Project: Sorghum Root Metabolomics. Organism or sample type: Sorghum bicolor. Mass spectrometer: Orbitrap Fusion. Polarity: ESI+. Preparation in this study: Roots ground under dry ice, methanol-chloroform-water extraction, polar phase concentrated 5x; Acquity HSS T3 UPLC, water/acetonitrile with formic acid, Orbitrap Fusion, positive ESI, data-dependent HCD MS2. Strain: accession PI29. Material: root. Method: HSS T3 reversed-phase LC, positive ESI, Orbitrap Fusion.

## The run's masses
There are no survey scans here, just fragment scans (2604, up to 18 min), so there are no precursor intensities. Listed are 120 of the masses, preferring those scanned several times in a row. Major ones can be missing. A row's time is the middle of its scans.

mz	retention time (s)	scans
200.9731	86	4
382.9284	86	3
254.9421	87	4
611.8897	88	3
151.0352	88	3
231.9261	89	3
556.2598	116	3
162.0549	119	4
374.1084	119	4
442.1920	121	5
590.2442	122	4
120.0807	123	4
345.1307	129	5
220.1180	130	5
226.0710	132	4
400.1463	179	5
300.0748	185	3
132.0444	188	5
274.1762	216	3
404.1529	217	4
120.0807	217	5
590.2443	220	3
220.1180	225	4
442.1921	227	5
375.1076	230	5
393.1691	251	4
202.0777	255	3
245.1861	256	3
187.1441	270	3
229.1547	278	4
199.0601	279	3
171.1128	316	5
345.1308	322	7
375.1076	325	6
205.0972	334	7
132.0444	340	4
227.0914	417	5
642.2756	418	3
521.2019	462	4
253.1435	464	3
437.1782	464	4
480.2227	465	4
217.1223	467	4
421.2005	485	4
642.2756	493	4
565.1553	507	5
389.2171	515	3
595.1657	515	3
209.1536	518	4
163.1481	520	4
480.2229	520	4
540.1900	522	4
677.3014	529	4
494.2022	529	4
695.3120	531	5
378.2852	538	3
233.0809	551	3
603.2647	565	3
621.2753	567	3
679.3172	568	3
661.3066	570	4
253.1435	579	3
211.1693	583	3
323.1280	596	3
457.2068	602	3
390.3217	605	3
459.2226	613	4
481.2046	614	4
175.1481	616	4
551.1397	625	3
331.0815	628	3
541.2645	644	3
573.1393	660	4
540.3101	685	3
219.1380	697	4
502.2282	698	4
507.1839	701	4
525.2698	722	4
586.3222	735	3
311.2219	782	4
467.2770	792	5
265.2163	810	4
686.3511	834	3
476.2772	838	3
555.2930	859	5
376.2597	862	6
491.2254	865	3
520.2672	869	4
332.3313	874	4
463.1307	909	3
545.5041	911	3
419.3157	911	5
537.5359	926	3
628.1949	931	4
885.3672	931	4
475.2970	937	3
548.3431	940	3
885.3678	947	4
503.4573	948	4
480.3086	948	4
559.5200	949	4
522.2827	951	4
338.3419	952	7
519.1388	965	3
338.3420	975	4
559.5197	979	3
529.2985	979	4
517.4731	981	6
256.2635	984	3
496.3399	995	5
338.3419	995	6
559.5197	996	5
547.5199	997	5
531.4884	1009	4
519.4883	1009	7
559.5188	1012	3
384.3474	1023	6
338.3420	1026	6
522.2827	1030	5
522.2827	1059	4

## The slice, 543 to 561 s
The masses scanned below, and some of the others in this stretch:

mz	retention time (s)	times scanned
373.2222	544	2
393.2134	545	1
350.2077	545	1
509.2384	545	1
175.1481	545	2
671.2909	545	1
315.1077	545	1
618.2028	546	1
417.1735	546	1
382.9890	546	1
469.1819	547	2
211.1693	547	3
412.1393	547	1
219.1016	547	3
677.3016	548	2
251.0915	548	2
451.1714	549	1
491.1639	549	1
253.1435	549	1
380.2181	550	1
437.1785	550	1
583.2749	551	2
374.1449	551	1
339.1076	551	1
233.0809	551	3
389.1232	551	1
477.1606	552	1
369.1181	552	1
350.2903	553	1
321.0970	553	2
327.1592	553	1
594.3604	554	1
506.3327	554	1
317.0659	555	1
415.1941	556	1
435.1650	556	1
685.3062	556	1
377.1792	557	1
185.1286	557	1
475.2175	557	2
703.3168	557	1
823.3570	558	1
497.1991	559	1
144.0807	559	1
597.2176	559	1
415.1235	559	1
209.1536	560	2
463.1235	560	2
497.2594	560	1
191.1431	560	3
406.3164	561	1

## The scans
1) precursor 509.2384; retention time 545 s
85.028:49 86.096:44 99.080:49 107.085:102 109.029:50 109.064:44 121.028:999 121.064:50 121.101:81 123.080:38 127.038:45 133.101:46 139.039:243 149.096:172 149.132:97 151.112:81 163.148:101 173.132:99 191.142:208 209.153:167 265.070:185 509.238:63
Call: The ion is C26H37O10+. Estimated probability 0.94.
Peaks: 85.028 C4H5O2+; 99.080 C6H11O+; 107.085 C8H11+; 109.029 C6H5O2+; 109.064 C7H9O+; 121.028 C7H5O2+; 121.064 C8H9O+; 121.101 C9H13+; 127.038 C6H7O3+; 133.101 C10H13+; 139.039 C7H7O3+; 149.096 C10H13O+; 149.132 C11H17+; 151.112 C10H15O+; 163.148 C12H19+; 173.132 C13H17+; 191.142 C13H19O+; 209.153 C13H21O2+; 265.070 C13H13O6+; 509.238 precursor

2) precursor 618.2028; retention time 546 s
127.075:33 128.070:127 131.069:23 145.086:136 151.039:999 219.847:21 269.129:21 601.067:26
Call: Precursor ion composition C26H36NO16+; no structure assigned.
Peaks: 145.086 C7H13O3+; 151.039 C8H7O3+

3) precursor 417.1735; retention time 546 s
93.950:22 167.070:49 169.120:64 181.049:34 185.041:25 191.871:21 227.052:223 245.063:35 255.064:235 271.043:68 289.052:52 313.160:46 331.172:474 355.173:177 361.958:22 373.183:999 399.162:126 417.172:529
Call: Likely formula C17H30O10 ([M+Na]+, ion C17H30NaO10+). Estimated probability 0.96.
Peaks: 167.070 C9H11O3+; 169.120 C8H18NaO2+; 227.052 C8H12NaO6+; 289.052 C9H14NaO9+; 313.160 C14H26NaO6+; 331.172 C14H28NaO7+; 373.183 C16H30NaO8+; 417.172 precursor

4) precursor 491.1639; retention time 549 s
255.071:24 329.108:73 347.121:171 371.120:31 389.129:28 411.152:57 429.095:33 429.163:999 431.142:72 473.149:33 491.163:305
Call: Ion formula probably C21H28N2NaO10+. Another ion of the same compound would help confirm this. Estimated probability 0.83.
Peaks: 411.152 C20H24N2NaO6+; 429.163 C20H26N2NaO7+; 431.142 C21H23N2O8+; 491.163 precursor

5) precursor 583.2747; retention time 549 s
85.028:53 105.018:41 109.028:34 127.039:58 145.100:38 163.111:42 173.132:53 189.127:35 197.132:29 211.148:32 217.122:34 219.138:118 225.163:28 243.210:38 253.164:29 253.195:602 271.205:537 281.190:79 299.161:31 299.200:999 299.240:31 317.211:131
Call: The ion is C29H43O12+. Estimated probability 0.98.
Peaks: 85.028 C4H5O2+; 105.018 C3H5O4+; 127.039 C6H7O3+; 163.111 C11H15O+; 173.132 C13H17+; 219.138 C14H19O2+; 253.195 C19H25+; 271.205 C19H27O+; 281.190 C20H25O+; 299.200 C20H27O2+

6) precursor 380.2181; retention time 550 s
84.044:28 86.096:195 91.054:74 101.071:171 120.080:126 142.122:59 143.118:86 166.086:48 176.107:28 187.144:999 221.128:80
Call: Likely formula C19H29N3O5 ([M+H]+, ion C19H30N3O5+). Estimated probability 0.97.
Peaks: 86.096 C5H12N+; 91.054 C7H7+; 101.071 C4H9N2O+; 120.080 C8H10N+; 142.122 C8H16NO+; 143.118 C7H15N2O+; 166.086 C9H12NO2+; 187.144 C9H19N2O2+; 221.128 C12H17N2O2+
Possible structures for C19H29N3O5 [M+H]+ (probability): Thr-Ile-Phe, CCC(C)C(NC(=O)C(N)C(C)O)C(=O)NC(Cc1ccccc1)C(=O)O, p=0.44; Thr-Leu-Phe, CC(C)CC(NC(=O)C(N)C(C)O)C(=O)NC(Cc1ccccc1)C(=O)O, p=0.07; other, p=0.49

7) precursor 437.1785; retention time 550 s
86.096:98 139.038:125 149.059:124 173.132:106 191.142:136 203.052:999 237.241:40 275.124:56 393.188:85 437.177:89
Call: Likely formula C20H30O9 ([M+Na]+, ion C20H30NaO9+). Estimated probability 0.82.
Peaks: 139.038 C7H7O3+; 149.059 C9H9O2+; 173.132 C13H17+; 191.142 C13H19O+; 203.052 C6H12NaO6+; 275.124 C14H20NaO4+; 393.188 C19H30NaO7+; 437.177 precursor

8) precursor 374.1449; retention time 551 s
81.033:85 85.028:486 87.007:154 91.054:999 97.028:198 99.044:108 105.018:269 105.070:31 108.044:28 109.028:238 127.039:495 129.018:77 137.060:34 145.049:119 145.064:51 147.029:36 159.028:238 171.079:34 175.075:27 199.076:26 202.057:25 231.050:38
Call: [M+NH4]+ of C16H20O9; a weak lead is O=C(O)CC(=O)OCC1OC(OCc2ccccc2)C(O)C(O)C1O or something close to it. Estimated probability 0.56.
Peaks: 81.033 C5H5O+; 85.028 C4H5O2+; 87.007 C3H3O3+; 91.054 C7H7+; 97.028 C5H5O2+; 99.044 C5H7O2+; 105.018 C3H5O4+; 109.028 C6H5O2+; 127.039 C6H7O3+; 129.018 C5H5O4+; 145.049 C6H9O4+; 145.064 C10H9O+; 159.028 C6H7O5+

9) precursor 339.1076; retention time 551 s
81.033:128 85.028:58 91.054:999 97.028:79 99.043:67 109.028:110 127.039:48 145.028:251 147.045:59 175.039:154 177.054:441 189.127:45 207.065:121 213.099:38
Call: The ion is C16H19O8+. Estimated probability 1.00.
Peaks: 81.033 C5H5O+; 85.028 C4H5O2+; 91.054 C7H7+; 97.028 C5H5O2+; 99.043 C5H7O2+; 109.028 C6H5O2+; 127.039 C6H7O3+; 145.028 C9H5O2+; 175.039 C10H7O3+; 177.054 C10H9O3+; 189.127 C13H17O+; 207.065 C11H11O4+

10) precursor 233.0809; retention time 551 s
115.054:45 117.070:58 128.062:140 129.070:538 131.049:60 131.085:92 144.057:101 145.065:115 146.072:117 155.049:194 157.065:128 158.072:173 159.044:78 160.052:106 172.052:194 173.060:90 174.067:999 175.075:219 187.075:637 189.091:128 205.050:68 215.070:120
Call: Likely formula C13H12O4 ([M+H]+, ion C13H13O4+). Estimated probability 0.75.
Peaks: 115.054 C9H7+; 117.070 C9H9+; 128.062 C10H8+•; 129.070 C10H9+; 131.049 C9H7O+; 131.085 C10H11+; 144.057 C10H8O+•; 145.065 C10H9O+; 146.072 C10H10O+•; 155.049 C11H7O+; 157.065 C11H9O+; 158.072 C11H10O+•; 159.044 C10H7O2+; 160.052 C10H8O2+•; 172.052 C11H8O2+•; 173.060 C11H9O2+; 174.067 C11H10O2+•; 175.075 C11H11O2+; 187.075 C12H11O2+; 189.091 C12H13O2+; 205.050 C11H9O4+; 215.070 C13H11O3+

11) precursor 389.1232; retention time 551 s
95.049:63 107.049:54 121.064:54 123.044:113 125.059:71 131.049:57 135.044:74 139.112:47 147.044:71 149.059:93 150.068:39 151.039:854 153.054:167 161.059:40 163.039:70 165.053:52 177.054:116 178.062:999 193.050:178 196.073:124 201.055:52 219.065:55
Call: Likely formula C20H20O8 ([M+H]+, ion C20H21O8+). Estimated probability 0.85.
Peaks: 95.049 C6H7O+; 107.049 C7H7O+; 121.064 C8H9O+; 123.044 C7H7O2+; 125.059 C7H9O2+; 131.049 C9H7O+; 135.044 C8H7O2+; 139.112 C9H15O+; 147.044 C9H7O2+; 149.059 C9H9O2+; 151.039 C8H7O3+; 153.054 C8H9O3+; 163.039 C9H7O3+; 165.053 C9H9O3+; 177.054 C10H9O3+; 178.062 C10H10O3+•; 193.050 C10H9O4+; 196.073 C10H12O4+•; 219.065 C12H11O4+
Possible structures for C20H20O8 [M+H]+ (probability): COc1cc(C2Oc3cc(C=CC=O)cc(OC)c3OC2CO)cc(O)c1O, p=0.16; other, p=0.84

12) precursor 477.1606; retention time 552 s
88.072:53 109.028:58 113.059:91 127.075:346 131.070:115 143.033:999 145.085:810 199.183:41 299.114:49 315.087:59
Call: Likely formula C20H28O13 ([M+H]+, ion C20H29O13+). Estimated probability 0.76.
Peaks: 109.028 C6H5O2+; 113.059 C6H9O2+; 127.075 C7H11O2+; 131.070 C6H11O3+; 143.033 C6H7O4+; 145.085 C7H13O3+

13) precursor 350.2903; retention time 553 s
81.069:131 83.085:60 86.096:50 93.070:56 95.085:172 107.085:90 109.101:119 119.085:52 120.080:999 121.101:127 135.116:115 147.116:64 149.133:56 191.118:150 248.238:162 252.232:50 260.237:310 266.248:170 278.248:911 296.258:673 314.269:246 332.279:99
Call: Likely formula C18H39NO5 ([M+H]+, ion C18H40NO5+). Estimated probability 0.85.
Peaks: 81.069 C6H9+; 83.085 C6H11+; 86.096 C5H12N+; 93.070 C7H9+; 95.085 C7H11+; 107.085 C8H11+; 109.101 C8H13+; 119.085 C9H11+; 120.080 C8H10N+; 121.101 C9H13+; 135.116 C10H15+; 147.116 C11H15+; 149.133 C11H17+; 252.232 C16H30NO+; 278.248 C18H32NO+; 296.258 C18H34NO2+; 314.269 C18H36NO3+; 332.279 C18H38NO4+

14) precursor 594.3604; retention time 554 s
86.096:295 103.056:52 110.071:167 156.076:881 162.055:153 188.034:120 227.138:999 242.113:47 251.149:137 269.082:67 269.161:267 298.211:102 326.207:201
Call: Low-mass fragments fit 156.076 C6H10N3O2+, 110.071 C5H8N3+, 86.096 C5H12N+. Often a marker: 110.071 (histidine immonium), 86.096 (leucine or isoleucine immonium); isomers are possible.

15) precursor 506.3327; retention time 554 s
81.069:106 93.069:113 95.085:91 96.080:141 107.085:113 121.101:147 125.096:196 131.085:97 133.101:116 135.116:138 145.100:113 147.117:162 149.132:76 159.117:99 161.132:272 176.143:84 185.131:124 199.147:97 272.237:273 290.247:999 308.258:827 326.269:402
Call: Losses from the precursor: C6H12O6 to 326.269. Low-mass fragments fit 161.132 C12H17+, 159.117 C12H15+, 149.132 C11H17+, 147.117 C11H15+, 145.100 C11H13+, 135.116 C10H15+, 133.101 C10H13+, 131.085 C10H11+, 125.096 C8H13O+, 121.101 C9H13+, 107.085 C8H11+, 96.080 C6H10N+, 95.085 C7H11+, 93.069 C7H9+, 81.069 C6H9+.

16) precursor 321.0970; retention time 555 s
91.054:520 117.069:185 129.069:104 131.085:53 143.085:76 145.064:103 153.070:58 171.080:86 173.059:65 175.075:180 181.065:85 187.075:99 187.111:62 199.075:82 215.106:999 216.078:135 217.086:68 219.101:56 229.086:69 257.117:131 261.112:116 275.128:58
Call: Ion formula probably C16H17O7+. Estimated probability 0.52.
Peaks: 91.054 C7H7+; 117.069 C9H9+; 129.069 C10H9+; 131.085 C10H11+; 143.085 C11H11+; 145.064 C10H9O+; 153.070 C12H9+; 171.080 C12H11O+; 173.059 C11H9O2+; 175.075 C11H11O2+; 181.065 C13H9O+; 187.075 C12H11O2+; 187.111 C13H15O+; 199.075 C13H11O2+; 215.106 C14H15O2+; 216.078 C13H12O3+•; 217.086 C13H13O3+; 219.101 C13H15O3+; 229.086 C14H13O3+

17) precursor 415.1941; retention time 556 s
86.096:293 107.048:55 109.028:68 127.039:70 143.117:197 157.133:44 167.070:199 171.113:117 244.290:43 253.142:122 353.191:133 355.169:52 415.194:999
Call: Low-mass fragments fit 171.113 C8H15N2O2+, 167.070 C9H11O3+, 157.133 C8H17N2O+, 143.117 C7H15N2O+, 109.028 C6H5O2+, 107.048 C7H7O+, 86.096 C5H12N+. Often a marker: 86.096 (leucine or isoleucine immonium); isomers are possible.

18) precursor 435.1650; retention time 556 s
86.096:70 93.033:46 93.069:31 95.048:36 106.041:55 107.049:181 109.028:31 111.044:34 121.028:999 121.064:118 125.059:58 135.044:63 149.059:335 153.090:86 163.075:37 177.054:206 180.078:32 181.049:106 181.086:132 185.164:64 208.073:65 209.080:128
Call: The ion is C22H27O9+. Estimated probability 0.94.
Peaks: 93.033 C6H5O+; 107.049 C7H7O+; 121.028 C7H5O2+; 121.064 C8H9O+; 125.059 C7H9O2+; 135.044 C8H7O2+; 149.059 C9H9O2+; 153.090 C9H13O2+; 177.054 C10H9O3+; 181.049 C9H9O4+; 181.086 C10H13O3+; 209.080 C11H13O4+
Possible structures for C22H26O9 [M+H]+ (probability): Inflatin D, COc1cc(=O)oc2c1C(OC1OC(C)C(C)c3oc(=O)cc(OC)c31)OC(C)C2C, p=0.12; other, p=0.88

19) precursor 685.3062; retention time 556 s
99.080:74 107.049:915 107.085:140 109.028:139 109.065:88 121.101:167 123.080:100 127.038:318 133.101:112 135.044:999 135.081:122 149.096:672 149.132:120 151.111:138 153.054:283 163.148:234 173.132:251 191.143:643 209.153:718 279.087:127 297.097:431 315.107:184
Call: Low-mass fragments fit 173.132 C13H17+, 163.148 C12H19+, 153.054 C8H9O3+, 151.111 C10H15O+, 149.132 C11H17+, 149.096 C10H13O+, 133.101 C10H13+, 127.038 C6H7O3+, 123.080 C8H11O+, 121.101 C9H13+, 109.065 C7H9O+, 109.028 C6H5O2+, 107.085 C8H11+, 107.049 C7H7O+, 99.080 C6H11O+.

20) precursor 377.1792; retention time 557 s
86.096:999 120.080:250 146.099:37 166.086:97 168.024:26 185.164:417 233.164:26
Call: Low-mass fragments fit 166.086 C9H12NO2+, 120.080 C8H10N+, 86.096 C5H12N+. Often a marker: 120.080 (phenylalanine immonium), 86.096 (leucine or isoleucine immonium); isomers are possible. Formula candidates: C21H27ClFN2O+ 0.22.

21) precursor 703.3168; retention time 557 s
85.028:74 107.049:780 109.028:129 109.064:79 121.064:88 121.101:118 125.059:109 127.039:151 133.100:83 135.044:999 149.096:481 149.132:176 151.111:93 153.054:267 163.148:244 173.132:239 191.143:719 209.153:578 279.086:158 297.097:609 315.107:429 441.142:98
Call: Ion formula probably C33H51O16+. Estimated probability 0.63.
Peaks: 85.028 C4H5O2+; 107.049 C7H7O+; 109.028 C6H5O2+; 109.064 C7H9O+; 121.064 C8H9O+; 121.101 C9H13+; 125.059 C7H9O2+; 127.039 C6H7O3+; 133.100 C10H13+; 135.044 C8H7O2+; 149.096 C10H13O+; 149.132 C11H17+; 151.111 C10H15O+; 153.054 C8H9O3+; 163.148 C12H19+; 173.132 C13H17+; 191.143 C13H19O+; 209.153 C13H21O2+; 279.086 C14H15O6+; 297.097 C14H17O7+; 315.107 C14H19O8+

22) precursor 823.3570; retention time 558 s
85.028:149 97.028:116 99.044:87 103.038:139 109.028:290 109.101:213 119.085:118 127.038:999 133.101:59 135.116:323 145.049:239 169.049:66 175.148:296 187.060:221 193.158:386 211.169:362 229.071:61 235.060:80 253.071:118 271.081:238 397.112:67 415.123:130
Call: Low-mass fragments fit 169.049 C8H9O4+, 145.049 C6H9O4+, 135.116 C10H15+, 133.101 C10H13+, 127.038 C6H7O3+, 119.085 C9H11+, 109.101 C8H13+, 109.028 C6H5O2+, 103.038 C4H7O3+, 99.044 C5H7O2+, 97.028 C5H5O2+, 85.028 C4H5O2+.

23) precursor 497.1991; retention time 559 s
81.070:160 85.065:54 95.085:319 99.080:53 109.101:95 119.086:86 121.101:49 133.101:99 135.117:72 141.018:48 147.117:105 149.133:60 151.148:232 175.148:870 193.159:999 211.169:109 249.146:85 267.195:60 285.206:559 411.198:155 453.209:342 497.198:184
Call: Ion formula probably C22H34NaO11+. Estimated probability 0.74.
Peaks: 81.070 C6H9+; 85.065 C5H9O+; 95.085 C7H11+; 99.080 C6H11O+; 109.101 C8H13+; 119.086 C9H11+; 121.101 C9H13+; 133.101 C10H13+; 135.117 C10H15+; 141.018 C6H5O4+; 147.117 C11H15+; 149.133 C11H17+; 151.148 C11H19+; 175.148 C13H19+; 193.159 C13H21O+; 211.169 C13H23O2+; 249.146 C13H22NaO3+; 267.195 C16H27O3+; 411.198 C19H32NaO8+; 453.209 C21H34NaO9+; 497.198 precursor

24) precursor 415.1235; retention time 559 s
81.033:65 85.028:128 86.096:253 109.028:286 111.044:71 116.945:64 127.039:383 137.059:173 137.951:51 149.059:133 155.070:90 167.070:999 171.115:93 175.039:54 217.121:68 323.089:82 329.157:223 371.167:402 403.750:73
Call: Low-mass fragments fit 167.070 C9H11O3+, 127.039 C6H7O3+, 111.044 C6H7O2+, 109.028 C6H5O2+, 86.096 C5H12N+, 85.028 C4H5O2+, 81.033 C5H5O+. Often a marker: 86.096 (leucine or isoleucine immonium); isomers are possible.

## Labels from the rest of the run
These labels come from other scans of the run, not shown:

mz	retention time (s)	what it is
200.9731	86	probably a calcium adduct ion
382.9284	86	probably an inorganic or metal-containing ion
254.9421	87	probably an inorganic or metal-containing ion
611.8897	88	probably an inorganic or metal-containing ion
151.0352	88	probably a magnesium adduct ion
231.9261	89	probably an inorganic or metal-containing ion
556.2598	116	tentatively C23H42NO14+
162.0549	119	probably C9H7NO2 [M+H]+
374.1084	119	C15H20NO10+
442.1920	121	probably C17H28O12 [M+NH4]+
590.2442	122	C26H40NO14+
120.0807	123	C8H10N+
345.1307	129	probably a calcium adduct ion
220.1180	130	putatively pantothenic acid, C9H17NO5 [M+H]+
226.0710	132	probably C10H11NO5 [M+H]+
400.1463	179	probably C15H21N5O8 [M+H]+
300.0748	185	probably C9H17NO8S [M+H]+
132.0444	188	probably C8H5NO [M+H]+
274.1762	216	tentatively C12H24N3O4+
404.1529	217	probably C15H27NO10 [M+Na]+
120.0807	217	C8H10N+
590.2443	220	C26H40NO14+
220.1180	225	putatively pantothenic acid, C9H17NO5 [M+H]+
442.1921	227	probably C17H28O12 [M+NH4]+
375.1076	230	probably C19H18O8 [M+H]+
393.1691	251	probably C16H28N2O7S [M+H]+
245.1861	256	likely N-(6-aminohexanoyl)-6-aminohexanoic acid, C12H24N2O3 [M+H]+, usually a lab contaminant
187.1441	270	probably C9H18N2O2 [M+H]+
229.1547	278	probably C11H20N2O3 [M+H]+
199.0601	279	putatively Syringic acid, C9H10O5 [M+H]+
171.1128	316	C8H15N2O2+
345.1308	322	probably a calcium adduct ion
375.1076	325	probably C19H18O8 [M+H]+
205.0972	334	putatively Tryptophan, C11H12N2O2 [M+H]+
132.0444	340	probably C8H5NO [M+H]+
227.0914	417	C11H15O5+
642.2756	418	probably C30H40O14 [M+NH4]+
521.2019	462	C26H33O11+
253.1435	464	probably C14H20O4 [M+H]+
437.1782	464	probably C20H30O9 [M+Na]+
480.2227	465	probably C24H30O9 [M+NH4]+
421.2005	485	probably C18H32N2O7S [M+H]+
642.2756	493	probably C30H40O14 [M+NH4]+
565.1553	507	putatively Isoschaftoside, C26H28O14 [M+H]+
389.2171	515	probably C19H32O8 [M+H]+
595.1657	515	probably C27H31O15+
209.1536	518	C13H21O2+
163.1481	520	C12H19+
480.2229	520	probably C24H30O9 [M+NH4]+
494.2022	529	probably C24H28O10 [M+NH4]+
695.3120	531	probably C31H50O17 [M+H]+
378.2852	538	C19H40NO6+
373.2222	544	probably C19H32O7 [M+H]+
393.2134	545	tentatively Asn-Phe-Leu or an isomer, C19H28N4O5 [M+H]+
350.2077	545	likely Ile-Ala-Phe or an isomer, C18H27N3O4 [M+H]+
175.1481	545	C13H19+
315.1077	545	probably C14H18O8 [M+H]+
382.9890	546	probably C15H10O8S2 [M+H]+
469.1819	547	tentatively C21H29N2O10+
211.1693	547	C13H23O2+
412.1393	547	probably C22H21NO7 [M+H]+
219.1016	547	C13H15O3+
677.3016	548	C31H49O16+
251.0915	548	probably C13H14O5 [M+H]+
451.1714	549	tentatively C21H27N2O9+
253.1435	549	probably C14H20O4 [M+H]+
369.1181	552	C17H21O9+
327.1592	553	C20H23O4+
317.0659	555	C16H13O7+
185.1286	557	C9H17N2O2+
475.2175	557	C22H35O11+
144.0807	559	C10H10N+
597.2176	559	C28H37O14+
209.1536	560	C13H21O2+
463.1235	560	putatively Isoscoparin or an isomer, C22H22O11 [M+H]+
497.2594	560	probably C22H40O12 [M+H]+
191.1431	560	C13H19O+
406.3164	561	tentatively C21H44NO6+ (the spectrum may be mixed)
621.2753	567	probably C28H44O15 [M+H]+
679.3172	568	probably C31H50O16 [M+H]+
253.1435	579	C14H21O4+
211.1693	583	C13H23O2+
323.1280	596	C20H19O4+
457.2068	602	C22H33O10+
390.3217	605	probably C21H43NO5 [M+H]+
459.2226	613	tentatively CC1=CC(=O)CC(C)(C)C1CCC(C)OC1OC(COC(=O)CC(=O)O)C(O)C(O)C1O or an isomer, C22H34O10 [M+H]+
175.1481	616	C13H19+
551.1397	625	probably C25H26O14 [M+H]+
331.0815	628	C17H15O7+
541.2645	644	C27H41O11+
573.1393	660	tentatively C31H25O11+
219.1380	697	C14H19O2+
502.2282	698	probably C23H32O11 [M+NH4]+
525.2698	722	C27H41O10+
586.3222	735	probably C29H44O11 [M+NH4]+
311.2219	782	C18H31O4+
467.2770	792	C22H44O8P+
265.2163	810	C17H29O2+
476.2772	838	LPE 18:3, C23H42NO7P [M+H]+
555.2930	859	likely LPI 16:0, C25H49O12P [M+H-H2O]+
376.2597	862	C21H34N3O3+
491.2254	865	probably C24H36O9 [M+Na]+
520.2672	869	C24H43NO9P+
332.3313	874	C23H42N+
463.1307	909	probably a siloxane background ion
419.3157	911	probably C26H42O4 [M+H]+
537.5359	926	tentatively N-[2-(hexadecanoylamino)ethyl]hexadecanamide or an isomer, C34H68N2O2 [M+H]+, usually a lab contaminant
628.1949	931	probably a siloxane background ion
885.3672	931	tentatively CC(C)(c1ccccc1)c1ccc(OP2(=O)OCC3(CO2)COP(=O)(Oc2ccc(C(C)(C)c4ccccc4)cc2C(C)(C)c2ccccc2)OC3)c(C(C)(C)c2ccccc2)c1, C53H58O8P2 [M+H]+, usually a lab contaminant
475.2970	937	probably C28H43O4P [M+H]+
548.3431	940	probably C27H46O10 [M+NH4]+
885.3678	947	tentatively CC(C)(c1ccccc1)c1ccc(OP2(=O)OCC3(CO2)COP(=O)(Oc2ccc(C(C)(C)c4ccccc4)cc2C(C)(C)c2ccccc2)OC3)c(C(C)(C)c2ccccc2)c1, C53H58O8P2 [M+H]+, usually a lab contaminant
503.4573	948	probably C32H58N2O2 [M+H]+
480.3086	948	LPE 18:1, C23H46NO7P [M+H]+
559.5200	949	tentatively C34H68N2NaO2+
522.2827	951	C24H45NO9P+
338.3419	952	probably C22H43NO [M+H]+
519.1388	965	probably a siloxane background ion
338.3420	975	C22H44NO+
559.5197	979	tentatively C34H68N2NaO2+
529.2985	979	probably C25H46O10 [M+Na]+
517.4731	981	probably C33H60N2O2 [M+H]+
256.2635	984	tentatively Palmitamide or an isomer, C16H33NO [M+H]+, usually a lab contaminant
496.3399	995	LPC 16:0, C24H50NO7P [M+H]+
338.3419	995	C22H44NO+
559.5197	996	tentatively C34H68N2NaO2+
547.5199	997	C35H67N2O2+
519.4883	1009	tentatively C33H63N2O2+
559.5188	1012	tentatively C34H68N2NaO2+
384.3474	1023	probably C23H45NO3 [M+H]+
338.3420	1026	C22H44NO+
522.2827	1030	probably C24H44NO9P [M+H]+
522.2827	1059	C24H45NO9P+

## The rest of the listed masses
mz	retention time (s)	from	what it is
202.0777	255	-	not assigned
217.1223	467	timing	probably [M+H-2H2O]+ of the molecule that gives 253.1435 (C14H20O4)
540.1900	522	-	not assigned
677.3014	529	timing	probably [M+H-H2O]+ of the molecule that gives 695.3120 (C31H50O17)
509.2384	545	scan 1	C26H37O10+
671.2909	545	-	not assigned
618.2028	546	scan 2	C26H36NO16+
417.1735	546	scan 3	probably C17H30O10 [M+Na]+
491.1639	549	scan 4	tentatively C21H28N2NaO10+
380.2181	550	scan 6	probably C19H29N3O5 [M+H]+
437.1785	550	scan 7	probably C20H30O9 [M+Na]+
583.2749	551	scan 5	C29H43O12+
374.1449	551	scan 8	tentatively O=C(O)CC(=O)OCC1OC(OCc2ccccc2)C(O)C(O)C1O or an isomer, C16H20O9 [M+NH4]+
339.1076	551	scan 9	C16H19O8+
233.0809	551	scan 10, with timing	probably [M+H-H2O]+ of the molecule that gives 251.0915 (C13H14O5)
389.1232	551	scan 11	probably C20H20O8 [M+H]+
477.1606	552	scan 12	probably C20H28O13 [M+H]+
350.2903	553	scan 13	probably C18H39NO5 [M+H]+
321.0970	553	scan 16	tentatively C16H17O7+
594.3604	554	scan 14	not assigned
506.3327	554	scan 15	not assigned
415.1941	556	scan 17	not assigned
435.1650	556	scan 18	C22H27O9+
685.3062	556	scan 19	not assigned
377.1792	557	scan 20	not assigned
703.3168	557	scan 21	tentatively C33H51O16+
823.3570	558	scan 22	not assigned
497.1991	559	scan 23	tentatively C22H34NaO11+
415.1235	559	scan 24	not assigned
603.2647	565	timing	probably [M+H-H2O]+ of the molecule that gives 621.2753 (C28H44O15)
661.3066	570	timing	probably [M+H-H2O]+ of the molecule that gives 679.3172 (C31H50O16)
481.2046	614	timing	probably [M+Na]+ of the molecule that gives 459.2226 (C22H34O10)
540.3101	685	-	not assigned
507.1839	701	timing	probably [M+Na]+ of the molecule that gives 502.2282 (C23H32O11)
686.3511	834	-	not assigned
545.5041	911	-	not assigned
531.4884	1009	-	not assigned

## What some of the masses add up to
- At 464 s, 2 masses probably come from one molecule, C14H20O4: 253.1435 [M+H]+ and 217.1223 [M+H-2H2O]+.
- At 531 s, 2 masses probably come from one molecule, C31H50O17: 695.3120 [M+H]+ and 677.3014 [M+H-H2O]+.
- At 548 s, 2 masses probably come from one molecule, C13H14O5: 251.0915 [M+H]+ and 233.0809 [M+H-H2O]+.
- At 567 s, 2 masses probably come from one molecule, C28H44O15: 621.2753 [M+H]+ and 603.2647 [M+H-H2O]+.
- At 568 s, 2 masses probably come from one molecule, C31H50O16: 679.3172 [M+H]+ and 661.3066 [M+H-H2O]+.
- At 613 s, 2 masses probably come from one molecule, tentatively CC1=CC(=O)CC(C)(C)C1CCC(C)OC1OC(COC(=O)CC(=O)O)C(O)C(O)C1O or an isomer (C22H34O10): 459.2226 [M+H]+ and 481.2046 [M+Na]+.
- At 698 s, 2 masses probably come from one molecule, C23H32O11: 502.2282 [M+NH4]+ and 507.1839 [M+Na]+.